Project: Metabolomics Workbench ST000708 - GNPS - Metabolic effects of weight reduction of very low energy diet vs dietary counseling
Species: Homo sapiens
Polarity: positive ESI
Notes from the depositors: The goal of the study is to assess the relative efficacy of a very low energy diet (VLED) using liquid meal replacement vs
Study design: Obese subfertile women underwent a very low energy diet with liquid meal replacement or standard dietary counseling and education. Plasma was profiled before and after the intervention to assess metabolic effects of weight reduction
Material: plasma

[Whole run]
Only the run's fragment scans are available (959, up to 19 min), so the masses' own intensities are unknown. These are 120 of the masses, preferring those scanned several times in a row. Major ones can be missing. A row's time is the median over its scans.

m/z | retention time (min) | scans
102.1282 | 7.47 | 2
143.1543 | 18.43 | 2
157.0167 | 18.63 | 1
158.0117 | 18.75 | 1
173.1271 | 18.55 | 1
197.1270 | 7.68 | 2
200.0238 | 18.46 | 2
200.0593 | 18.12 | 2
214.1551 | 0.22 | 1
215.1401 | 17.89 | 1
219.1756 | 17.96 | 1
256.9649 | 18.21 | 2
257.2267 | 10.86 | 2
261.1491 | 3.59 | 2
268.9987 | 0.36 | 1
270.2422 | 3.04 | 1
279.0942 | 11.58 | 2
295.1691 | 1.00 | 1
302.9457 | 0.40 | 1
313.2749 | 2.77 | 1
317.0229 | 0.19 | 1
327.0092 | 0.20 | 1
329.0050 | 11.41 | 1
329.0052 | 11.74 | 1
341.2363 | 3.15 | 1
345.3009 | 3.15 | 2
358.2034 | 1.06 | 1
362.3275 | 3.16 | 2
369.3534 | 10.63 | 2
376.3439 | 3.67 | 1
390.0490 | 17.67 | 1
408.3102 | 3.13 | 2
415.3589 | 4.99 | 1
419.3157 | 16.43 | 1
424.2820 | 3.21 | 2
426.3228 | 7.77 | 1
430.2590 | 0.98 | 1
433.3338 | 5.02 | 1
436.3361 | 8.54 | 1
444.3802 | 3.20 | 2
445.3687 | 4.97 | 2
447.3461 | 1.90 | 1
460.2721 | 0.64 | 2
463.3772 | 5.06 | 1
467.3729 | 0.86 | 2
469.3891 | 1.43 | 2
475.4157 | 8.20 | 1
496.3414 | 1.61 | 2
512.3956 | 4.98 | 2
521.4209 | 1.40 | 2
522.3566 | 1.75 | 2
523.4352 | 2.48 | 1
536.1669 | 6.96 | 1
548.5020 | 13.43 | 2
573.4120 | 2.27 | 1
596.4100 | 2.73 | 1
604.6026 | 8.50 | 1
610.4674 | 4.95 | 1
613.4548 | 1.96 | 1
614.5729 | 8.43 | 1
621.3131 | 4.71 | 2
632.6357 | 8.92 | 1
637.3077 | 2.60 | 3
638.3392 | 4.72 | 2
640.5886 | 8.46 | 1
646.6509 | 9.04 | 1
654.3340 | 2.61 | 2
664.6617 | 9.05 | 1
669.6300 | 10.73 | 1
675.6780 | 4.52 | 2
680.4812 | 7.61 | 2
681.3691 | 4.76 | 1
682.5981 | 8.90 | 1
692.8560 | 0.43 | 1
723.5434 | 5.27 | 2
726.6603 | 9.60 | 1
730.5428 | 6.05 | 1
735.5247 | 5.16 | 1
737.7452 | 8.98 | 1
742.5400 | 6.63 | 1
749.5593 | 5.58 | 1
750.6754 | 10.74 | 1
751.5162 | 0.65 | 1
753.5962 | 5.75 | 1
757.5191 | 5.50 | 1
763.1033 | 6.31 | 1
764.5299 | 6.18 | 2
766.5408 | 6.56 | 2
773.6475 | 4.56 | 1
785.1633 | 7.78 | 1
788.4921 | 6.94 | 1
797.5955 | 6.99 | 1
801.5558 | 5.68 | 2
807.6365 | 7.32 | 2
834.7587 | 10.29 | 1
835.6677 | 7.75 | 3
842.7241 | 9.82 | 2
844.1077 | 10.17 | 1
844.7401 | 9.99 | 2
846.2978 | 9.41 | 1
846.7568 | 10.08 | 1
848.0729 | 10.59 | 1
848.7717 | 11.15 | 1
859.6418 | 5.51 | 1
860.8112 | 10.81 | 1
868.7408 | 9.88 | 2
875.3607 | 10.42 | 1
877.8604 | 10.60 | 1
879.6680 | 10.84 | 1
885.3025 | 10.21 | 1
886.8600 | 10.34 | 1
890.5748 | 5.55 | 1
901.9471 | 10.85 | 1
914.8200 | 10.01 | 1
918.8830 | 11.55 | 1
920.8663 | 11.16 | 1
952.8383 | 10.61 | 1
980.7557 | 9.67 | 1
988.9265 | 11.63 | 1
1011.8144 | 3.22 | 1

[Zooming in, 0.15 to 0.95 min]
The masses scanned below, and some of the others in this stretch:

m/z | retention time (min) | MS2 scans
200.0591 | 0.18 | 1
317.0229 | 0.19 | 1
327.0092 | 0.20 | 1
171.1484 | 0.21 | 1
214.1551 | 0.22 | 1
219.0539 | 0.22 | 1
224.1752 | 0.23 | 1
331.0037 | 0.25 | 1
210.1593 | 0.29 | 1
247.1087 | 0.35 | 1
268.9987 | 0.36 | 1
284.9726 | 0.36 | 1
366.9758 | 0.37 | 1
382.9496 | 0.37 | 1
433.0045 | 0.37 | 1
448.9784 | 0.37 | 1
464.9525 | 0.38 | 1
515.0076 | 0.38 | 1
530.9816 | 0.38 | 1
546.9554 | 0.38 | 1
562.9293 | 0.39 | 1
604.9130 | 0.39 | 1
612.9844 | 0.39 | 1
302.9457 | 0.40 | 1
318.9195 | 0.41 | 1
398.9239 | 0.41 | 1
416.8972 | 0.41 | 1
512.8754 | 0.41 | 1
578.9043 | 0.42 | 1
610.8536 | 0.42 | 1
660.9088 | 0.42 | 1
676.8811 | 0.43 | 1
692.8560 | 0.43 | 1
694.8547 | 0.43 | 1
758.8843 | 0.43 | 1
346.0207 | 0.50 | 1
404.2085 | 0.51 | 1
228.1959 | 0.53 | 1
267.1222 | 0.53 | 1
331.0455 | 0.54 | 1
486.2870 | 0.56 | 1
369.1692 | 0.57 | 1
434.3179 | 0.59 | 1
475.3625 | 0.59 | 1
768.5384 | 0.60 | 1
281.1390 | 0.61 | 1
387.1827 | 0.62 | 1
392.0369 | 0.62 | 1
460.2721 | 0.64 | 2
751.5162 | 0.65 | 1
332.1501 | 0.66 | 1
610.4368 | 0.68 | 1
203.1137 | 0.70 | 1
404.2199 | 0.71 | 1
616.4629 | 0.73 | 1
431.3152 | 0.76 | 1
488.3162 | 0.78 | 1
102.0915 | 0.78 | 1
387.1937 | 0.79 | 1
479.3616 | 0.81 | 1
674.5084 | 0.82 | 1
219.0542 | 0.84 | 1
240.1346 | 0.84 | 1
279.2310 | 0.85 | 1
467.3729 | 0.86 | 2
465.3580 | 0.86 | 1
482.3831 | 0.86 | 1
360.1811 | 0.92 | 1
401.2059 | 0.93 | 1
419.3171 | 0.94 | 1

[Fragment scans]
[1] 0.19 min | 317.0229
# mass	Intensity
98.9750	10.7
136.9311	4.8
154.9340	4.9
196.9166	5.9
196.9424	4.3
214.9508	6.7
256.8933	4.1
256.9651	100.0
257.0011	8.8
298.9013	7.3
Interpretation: Likely inorganic or metal-containing ion. (p = 0.80)

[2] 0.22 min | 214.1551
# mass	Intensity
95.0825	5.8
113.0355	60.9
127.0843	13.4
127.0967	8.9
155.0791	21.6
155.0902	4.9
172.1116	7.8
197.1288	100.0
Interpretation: Ion formula probably C10H20N3O2+. Another ion of the same compound would help confirm this. (p = 0.65).
Peaks: 197.1288 C10H17N2O2+ loss of NH3; 113.0355 C4H5N2O2+ loss of C6H15N

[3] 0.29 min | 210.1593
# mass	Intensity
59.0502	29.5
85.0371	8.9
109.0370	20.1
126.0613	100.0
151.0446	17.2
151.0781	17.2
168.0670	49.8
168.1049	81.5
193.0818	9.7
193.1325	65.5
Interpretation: Neutral losses: NH3 to 193.1325. Small ions: 59.0502 C3H7O+. Formula: undetermined. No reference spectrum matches.

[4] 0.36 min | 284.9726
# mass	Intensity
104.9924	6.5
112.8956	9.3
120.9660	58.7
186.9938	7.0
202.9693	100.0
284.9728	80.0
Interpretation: Likely inorganic or metal-containing ion. (p = 0.80)

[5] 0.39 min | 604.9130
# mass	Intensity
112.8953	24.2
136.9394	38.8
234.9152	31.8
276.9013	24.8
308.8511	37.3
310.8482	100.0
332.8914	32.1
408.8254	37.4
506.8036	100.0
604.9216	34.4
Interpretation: Likely inorganic or metal-containing ion. (p = 0.80)

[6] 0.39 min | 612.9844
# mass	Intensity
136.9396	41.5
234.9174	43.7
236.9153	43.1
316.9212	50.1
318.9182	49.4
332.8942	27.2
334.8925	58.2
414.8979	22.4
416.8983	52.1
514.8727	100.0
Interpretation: Likely inorganic or metal-containing ion. (p = 0.80)

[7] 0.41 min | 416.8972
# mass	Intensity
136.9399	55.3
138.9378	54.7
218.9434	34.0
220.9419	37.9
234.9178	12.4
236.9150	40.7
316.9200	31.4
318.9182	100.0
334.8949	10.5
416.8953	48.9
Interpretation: Likely inorganic or metal-containing ion. (p = 0.80)

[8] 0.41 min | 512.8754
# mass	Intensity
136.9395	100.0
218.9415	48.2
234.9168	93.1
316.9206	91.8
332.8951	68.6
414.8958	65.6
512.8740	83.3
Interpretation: Likely inorganic or metal-containing ion. (p = 0.80)

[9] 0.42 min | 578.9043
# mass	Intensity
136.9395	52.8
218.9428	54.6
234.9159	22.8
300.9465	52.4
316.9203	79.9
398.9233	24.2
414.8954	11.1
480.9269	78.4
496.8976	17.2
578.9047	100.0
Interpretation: Likely inorganic or metal-containing ion. (p = 0.80)

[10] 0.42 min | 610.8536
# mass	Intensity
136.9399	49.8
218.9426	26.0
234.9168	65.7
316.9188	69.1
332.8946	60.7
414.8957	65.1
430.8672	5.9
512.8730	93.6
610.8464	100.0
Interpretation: Likely inorganic or metal-containing ion. (p = 0.80)

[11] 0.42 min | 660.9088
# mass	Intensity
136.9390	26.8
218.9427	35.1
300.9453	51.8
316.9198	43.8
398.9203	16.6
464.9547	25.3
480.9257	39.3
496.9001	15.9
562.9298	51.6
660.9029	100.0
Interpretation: Likely inorganic or metal-containing ion. (p = 0.80)

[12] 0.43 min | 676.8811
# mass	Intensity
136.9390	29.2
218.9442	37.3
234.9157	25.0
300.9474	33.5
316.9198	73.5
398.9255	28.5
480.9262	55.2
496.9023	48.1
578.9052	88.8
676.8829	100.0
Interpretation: Likely inorganic or metal-containing ion. (p = 0.80)

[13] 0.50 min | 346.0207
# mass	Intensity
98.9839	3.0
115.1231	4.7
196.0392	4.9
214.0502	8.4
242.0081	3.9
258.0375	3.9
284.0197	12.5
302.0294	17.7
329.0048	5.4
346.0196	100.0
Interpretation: Likely metal adduct ion. (p = 0.65)

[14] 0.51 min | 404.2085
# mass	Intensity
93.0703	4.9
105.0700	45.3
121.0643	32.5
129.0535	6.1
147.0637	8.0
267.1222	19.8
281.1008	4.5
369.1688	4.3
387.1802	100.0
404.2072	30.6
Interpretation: C22H30NO6+; most likely C22H26O6 as [M+NH4]+. No structure assigned. (p = 0.99).
Chance of each structure for C22H26O6 [M+NH4]+: Cc1ccc(C2OC3COC(c4ccc(C)cc4)OC3C(C(O)CO)O2)cc1 47%; Cc1cccc(C2OC3COC(c4cccc(C)c4)OC3C(C(O)CO)O2)c1 6%; Cc1ccccc1C1OC2COC(c3ccccc3C)OC2C(C(O)CO)O1 5%; Cc1ccc(C2OCC(C3OC(c4ccc(C)cc4)OC3C(O)CO)O2)cc1 4%; other 38%
Peaks: 404.2072 C22H30NO6+ (precursor); 387.1802 C22H27O6+ loss of NH3; 369.1688 C22H25O5+ loss of H2O + NH3; 281.1008 C14H17O6+ loss of C8H13N; 267.1222 C14H19O5+ loss of C8H11NO; 121.0643 C8H9O+; 105.0700 C8H9+; 93.0703 C7H9+

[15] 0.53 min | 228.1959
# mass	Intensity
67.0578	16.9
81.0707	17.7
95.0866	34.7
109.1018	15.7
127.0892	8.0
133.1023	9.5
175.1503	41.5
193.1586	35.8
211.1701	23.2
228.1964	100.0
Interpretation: Ion formula C13H26NO2+; adduct and structure open. (p = 1.00).
Peaks: 228.1964 C13H26NO2+ (precursor); 211.1701 C13H23O2+ loss of NH3; 193.1586 C13H21O+ loss of H2O + NH3; 133.1023 C10H13+; 109.1018 C8H13+ loss of C5H13NO2; 95.0866 C7H11+ loss of C6H15NO2; 81.0707 C6H9+ loss of C7H17NO2

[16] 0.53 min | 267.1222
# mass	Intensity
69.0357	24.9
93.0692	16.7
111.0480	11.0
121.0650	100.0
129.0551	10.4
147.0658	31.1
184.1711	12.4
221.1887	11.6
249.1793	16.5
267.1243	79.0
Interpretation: Ion formula probably C14H19O5+. A better scan would help confirm this. (p = 0.86).
Peaks: 267.1243 C14H19O5+ (precursor); 147.0658 C6H11O4+ loss of C8H8O; 129.0551 C6H9O3+ loss of C8H10O2; 121.0650 C8H9O+ loss of C6H10O4; 93.0692 C7H9+ loss of C7H10O5

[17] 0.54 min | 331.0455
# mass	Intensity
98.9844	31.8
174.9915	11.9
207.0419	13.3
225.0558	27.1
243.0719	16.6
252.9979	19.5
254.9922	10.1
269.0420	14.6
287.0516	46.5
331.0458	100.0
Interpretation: Reads as calcium adduct ion (CaC10H15N2O8+). A better scan would help confirm this. (p = 0.59)

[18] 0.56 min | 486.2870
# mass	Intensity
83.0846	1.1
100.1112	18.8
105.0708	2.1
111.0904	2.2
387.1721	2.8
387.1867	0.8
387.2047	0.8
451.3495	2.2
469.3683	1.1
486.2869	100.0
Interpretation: Small ions: 105.0708 C8H9+, 100.1112 C6H14N+, 83.0846 C6H11+. Formula: undetermined. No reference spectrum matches.

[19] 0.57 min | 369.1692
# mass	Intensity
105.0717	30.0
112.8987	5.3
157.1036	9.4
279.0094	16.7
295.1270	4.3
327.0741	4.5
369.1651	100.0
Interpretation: Ion formula probably C22H25O5+. A better scan would help confirm this.

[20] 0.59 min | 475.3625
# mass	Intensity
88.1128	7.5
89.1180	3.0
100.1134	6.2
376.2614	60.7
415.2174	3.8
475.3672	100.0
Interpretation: Small ions: 100.1134 C6H14N+, 88.1128 C5H14N+. Formula: undetermined. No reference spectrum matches.

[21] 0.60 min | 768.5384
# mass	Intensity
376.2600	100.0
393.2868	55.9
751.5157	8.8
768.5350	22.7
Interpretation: Ion formula probably C42H70N7O6+. Another ion of the same compound would help confirm this. (p = 0.57).
Peaks: 768.5350 C42H70N7O6+ (precursor); 751.5157 C42H67N6O6+ loss of NH3; 393.2868 C21H37N4O3+; 376.2600 C21H34N3O3+

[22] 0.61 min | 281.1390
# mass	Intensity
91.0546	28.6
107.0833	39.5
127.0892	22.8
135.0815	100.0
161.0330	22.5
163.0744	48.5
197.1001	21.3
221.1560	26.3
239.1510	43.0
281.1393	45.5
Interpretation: C15H21O5+; most likely C15H20O5 as [M+H]+. No structure assigned.

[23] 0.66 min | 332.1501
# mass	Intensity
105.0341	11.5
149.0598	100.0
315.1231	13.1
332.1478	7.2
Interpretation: Likely Diethylene glycol dibenzoate, O=C(OCCOCCOC(=O)c1ccccc1)c1ccccc1 (C18H18O5, [M+NH4]+). (p = 0.87).
Chance of each structure for C18H18O5 [M+NH4]+: Diethylene glycol dibenzoate, O=C(OCCOCCOC(=O)c1ccccc1)c1ccccc1 87%; other 13%
Peaks: 332.1478 C18H22NO5+ (precursor); 315.1231 C18H19O5+ loss of NH3; 149.0598 C9H9O2+ (*CCOC(=O)c1ccccc1); 105.0341 C7H5O+ benzoyl

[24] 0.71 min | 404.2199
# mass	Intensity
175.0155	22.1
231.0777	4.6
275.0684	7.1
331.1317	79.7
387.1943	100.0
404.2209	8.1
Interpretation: Likely metal adduct ion. (p = 0.57)

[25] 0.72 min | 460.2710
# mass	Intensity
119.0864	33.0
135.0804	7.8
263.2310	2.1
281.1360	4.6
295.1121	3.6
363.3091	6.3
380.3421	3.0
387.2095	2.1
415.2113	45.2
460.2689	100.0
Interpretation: Neutral losses: C2H7N to 415.2113. Small ions: 119.0864 C9H11+. Formula: undetermined. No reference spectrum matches.

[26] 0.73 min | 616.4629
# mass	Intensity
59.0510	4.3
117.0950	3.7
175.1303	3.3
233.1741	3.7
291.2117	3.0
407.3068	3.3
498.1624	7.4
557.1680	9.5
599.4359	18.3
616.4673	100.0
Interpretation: Ion formula probably C30H66NO11+. A better scan would help confirm this.

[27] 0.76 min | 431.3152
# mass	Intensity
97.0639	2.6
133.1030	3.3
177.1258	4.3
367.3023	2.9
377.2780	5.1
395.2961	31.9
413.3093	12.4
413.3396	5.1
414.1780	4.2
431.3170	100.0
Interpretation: Ion formula C27H43O4+; adduct and structure open. (p = 0.99).
Peaks: 431.3170 C27H43O4+ (precursor); 413.3093 C27H41O3+ loss of H2O; 395.2961 C27H39O2+ loss of 2 H2O; 367.3023 C26H39O+ loss of CH2O2 + H2O; 97.0639 C6H9O+

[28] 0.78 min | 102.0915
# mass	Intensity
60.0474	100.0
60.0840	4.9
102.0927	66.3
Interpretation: Ion formula probably C5H12NO+. Some main peaks are unassigned, so the spectrum may be mixed.

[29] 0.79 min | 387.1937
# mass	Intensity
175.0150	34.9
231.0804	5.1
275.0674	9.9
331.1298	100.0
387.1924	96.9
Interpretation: Ion formula probably C21H27N2O5+. A better scan would help confirm this. (p = 0.68).
Peaks: 387.1924 C21H27N2O5+ (precursor); 331.1298 C17H19N2O5+ loss of C4H8; 275.0674 C13H11N2O5+ loss of C8H16

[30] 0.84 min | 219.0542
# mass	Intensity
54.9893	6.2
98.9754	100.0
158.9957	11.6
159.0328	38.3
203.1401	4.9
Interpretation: Likely metal adduct ion. (p = 0.60)

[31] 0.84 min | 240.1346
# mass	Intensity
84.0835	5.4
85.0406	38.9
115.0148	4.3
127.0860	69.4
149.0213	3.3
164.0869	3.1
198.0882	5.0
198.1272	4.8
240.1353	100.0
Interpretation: Ion formula probably C11H18N3O3+. (p = 0.59).
Peaks: 240.1353 C11H18N3O3+ (precursor); 198.0882 C8H12N3O3+ loss of C3H6; 127.0860 C6H11N2O+ loss of C5H7NO2; 115.0148 C3H3N2O3+ loss of C8H15N; 85.0406 C3H5N2O+ loss of C8H13NO2

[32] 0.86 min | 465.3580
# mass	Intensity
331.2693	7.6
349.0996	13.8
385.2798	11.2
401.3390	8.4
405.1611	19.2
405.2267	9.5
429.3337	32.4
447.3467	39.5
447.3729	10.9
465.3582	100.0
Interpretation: Ion formula probably C28H49O5+.

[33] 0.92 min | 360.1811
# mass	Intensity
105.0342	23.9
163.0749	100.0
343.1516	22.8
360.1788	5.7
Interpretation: [M+NH4]+ of C20H22O5; a weak lead is Di(propylene glycol) dibenzoate, CC(COCC(C)OC(=O)c1ccccc1)OC(=O)c1ccccc1 or something close to it. (p = 0.58).
Chance of each structure for C20H22O5 [M+NH4]+: Di(propylene glycol) dibenzoate, CC(COCC(C)OC(=O)c1ccccc1)OC(=O)c1ccccc1 40%; 3-(3-benzoyloxypropoxy)propyl benzoate, O=C(OCCCOCCCOC(=O)c1ccccc1)c1ccccc1 8%; 2-(2-benzoyloxypropoxy)propyl benzoate, CC(COC(=O)c1ccccc1)OCC(C)OC(=O)c1ccccc1 4%; 2-(1-benzoyloxypropan-2-yloxy)propyl benzoate, CC(COC(=O)c1ccccc1)OC(C)COC(=O)c1ccccc1 3%; other 45%
Peaks: 360.1788 C20H26NO5+ (precursor); 163.0749 C10H11O2+ loss of C10H15NO3; 105.0342 C7H5O+

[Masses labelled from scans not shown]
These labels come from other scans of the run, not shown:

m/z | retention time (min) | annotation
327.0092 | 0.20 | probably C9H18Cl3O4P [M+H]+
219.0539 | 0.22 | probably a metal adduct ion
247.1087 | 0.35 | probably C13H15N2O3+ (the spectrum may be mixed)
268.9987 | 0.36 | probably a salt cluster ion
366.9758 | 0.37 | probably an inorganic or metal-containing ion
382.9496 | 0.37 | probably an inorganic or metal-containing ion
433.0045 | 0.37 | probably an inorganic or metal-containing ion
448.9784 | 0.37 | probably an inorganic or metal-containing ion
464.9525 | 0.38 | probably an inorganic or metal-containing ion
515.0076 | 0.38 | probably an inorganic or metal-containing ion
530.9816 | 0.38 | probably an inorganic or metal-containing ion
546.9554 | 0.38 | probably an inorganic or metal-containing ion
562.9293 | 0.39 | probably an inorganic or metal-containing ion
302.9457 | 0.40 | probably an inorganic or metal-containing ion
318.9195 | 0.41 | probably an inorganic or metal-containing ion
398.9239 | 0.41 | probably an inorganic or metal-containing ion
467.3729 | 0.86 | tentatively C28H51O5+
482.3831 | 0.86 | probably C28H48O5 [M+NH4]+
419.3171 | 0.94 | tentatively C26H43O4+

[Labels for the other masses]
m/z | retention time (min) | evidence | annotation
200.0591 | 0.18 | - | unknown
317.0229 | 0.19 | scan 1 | probably an inorganic or metal-containing ion
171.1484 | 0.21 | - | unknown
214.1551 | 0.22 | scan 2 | tentatively C10H20N3O2+
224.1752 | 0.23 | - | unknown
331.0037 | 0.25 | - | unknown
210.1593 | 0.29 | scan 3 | unknown
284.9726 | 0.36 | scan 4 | probably an inorganic or metal-containing ion
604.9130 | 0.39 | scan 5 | probably an inorganic or metal-containing ion
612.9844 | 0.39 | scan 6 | probably an inorganic or metal-containing ion
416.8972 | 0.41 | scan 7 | probably an inorganic or metal-containing ion
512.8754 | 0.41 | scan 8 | probably an inorganic or metal-containing ion
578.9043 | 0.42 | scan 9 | probably an inorganic or metal-containing ion
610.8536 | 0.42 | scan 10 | probably an inorganic or metal-containing ion
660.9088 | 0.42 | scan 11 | probably an inorganic or metal-containing ion
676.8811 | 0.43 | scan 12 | probably an inorganic or metal-containing ion
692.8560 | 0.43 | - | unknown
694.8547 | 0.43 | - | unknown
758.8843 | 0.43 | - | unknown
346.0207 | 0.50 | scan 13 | probably a metal adduct ion
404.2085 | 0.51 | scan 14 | probably C22H26O6 [M+NH4]+
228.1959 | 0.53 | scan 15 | C13H26NO2+
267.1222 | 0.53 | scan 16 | tentatively C14H19O5+
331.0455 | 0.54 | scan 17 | probably a calcium adduct ion
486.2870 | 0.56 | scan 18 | unknown
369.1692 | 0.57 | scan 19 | tentatively C22H25O5+
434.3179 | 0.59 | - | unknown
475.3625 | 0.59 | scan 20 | unknown
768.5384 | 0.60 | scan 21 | tentatively C42H70N7O6+
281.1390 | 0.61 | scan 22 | probably C15H20O5 [M+H]+
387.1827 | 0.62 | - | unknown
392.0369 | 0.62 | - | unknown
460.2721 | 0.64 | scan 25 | unknown
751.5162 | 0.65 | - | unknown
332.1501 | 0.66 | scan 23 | likely Diethylene glycol dibenzoate, C18H18O5 [M+NH4]+, usually a lab contaminant
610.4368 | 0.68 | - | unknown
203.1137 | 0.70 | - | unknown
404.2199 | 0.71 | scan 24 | probably a metal adduct ion
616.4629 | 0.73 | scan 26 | tentatively C30H66NO11+
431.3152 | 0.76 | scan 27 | C27H43O4+
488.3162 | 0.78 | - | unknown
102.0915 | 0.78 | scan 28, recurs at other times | tentatively C5H12NO+ (the spectrum may be mixed) (perhaps background, or a peak's tail)
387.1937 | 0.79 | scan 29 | tentatively C21H27N2O5+
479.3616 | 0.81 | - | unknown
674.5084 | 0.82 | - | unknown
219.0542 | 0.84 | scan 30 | probably a metal adduct ion
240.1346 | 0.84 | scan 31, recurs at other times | tentatively C11H18N3O3+ (perhaps background, or a peak's tail)
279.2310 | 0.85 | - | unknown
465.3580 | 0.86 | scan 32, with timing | probably [M+H]+ of the molecule that gives 482.3831 (C28H48O5)
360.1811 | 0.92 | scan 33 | tentatively Di(propylene glycol) dibenzoate or an isomer, C20H22O5 [M+NH4]+, usually a lab contaminant
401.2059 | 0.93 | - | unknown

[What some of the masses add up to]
- At 0.86 min, 2 masses probably come from one molecule, C28H48O5: 482.3831 [M+NH4]+ and 465.3580 [M+H]+.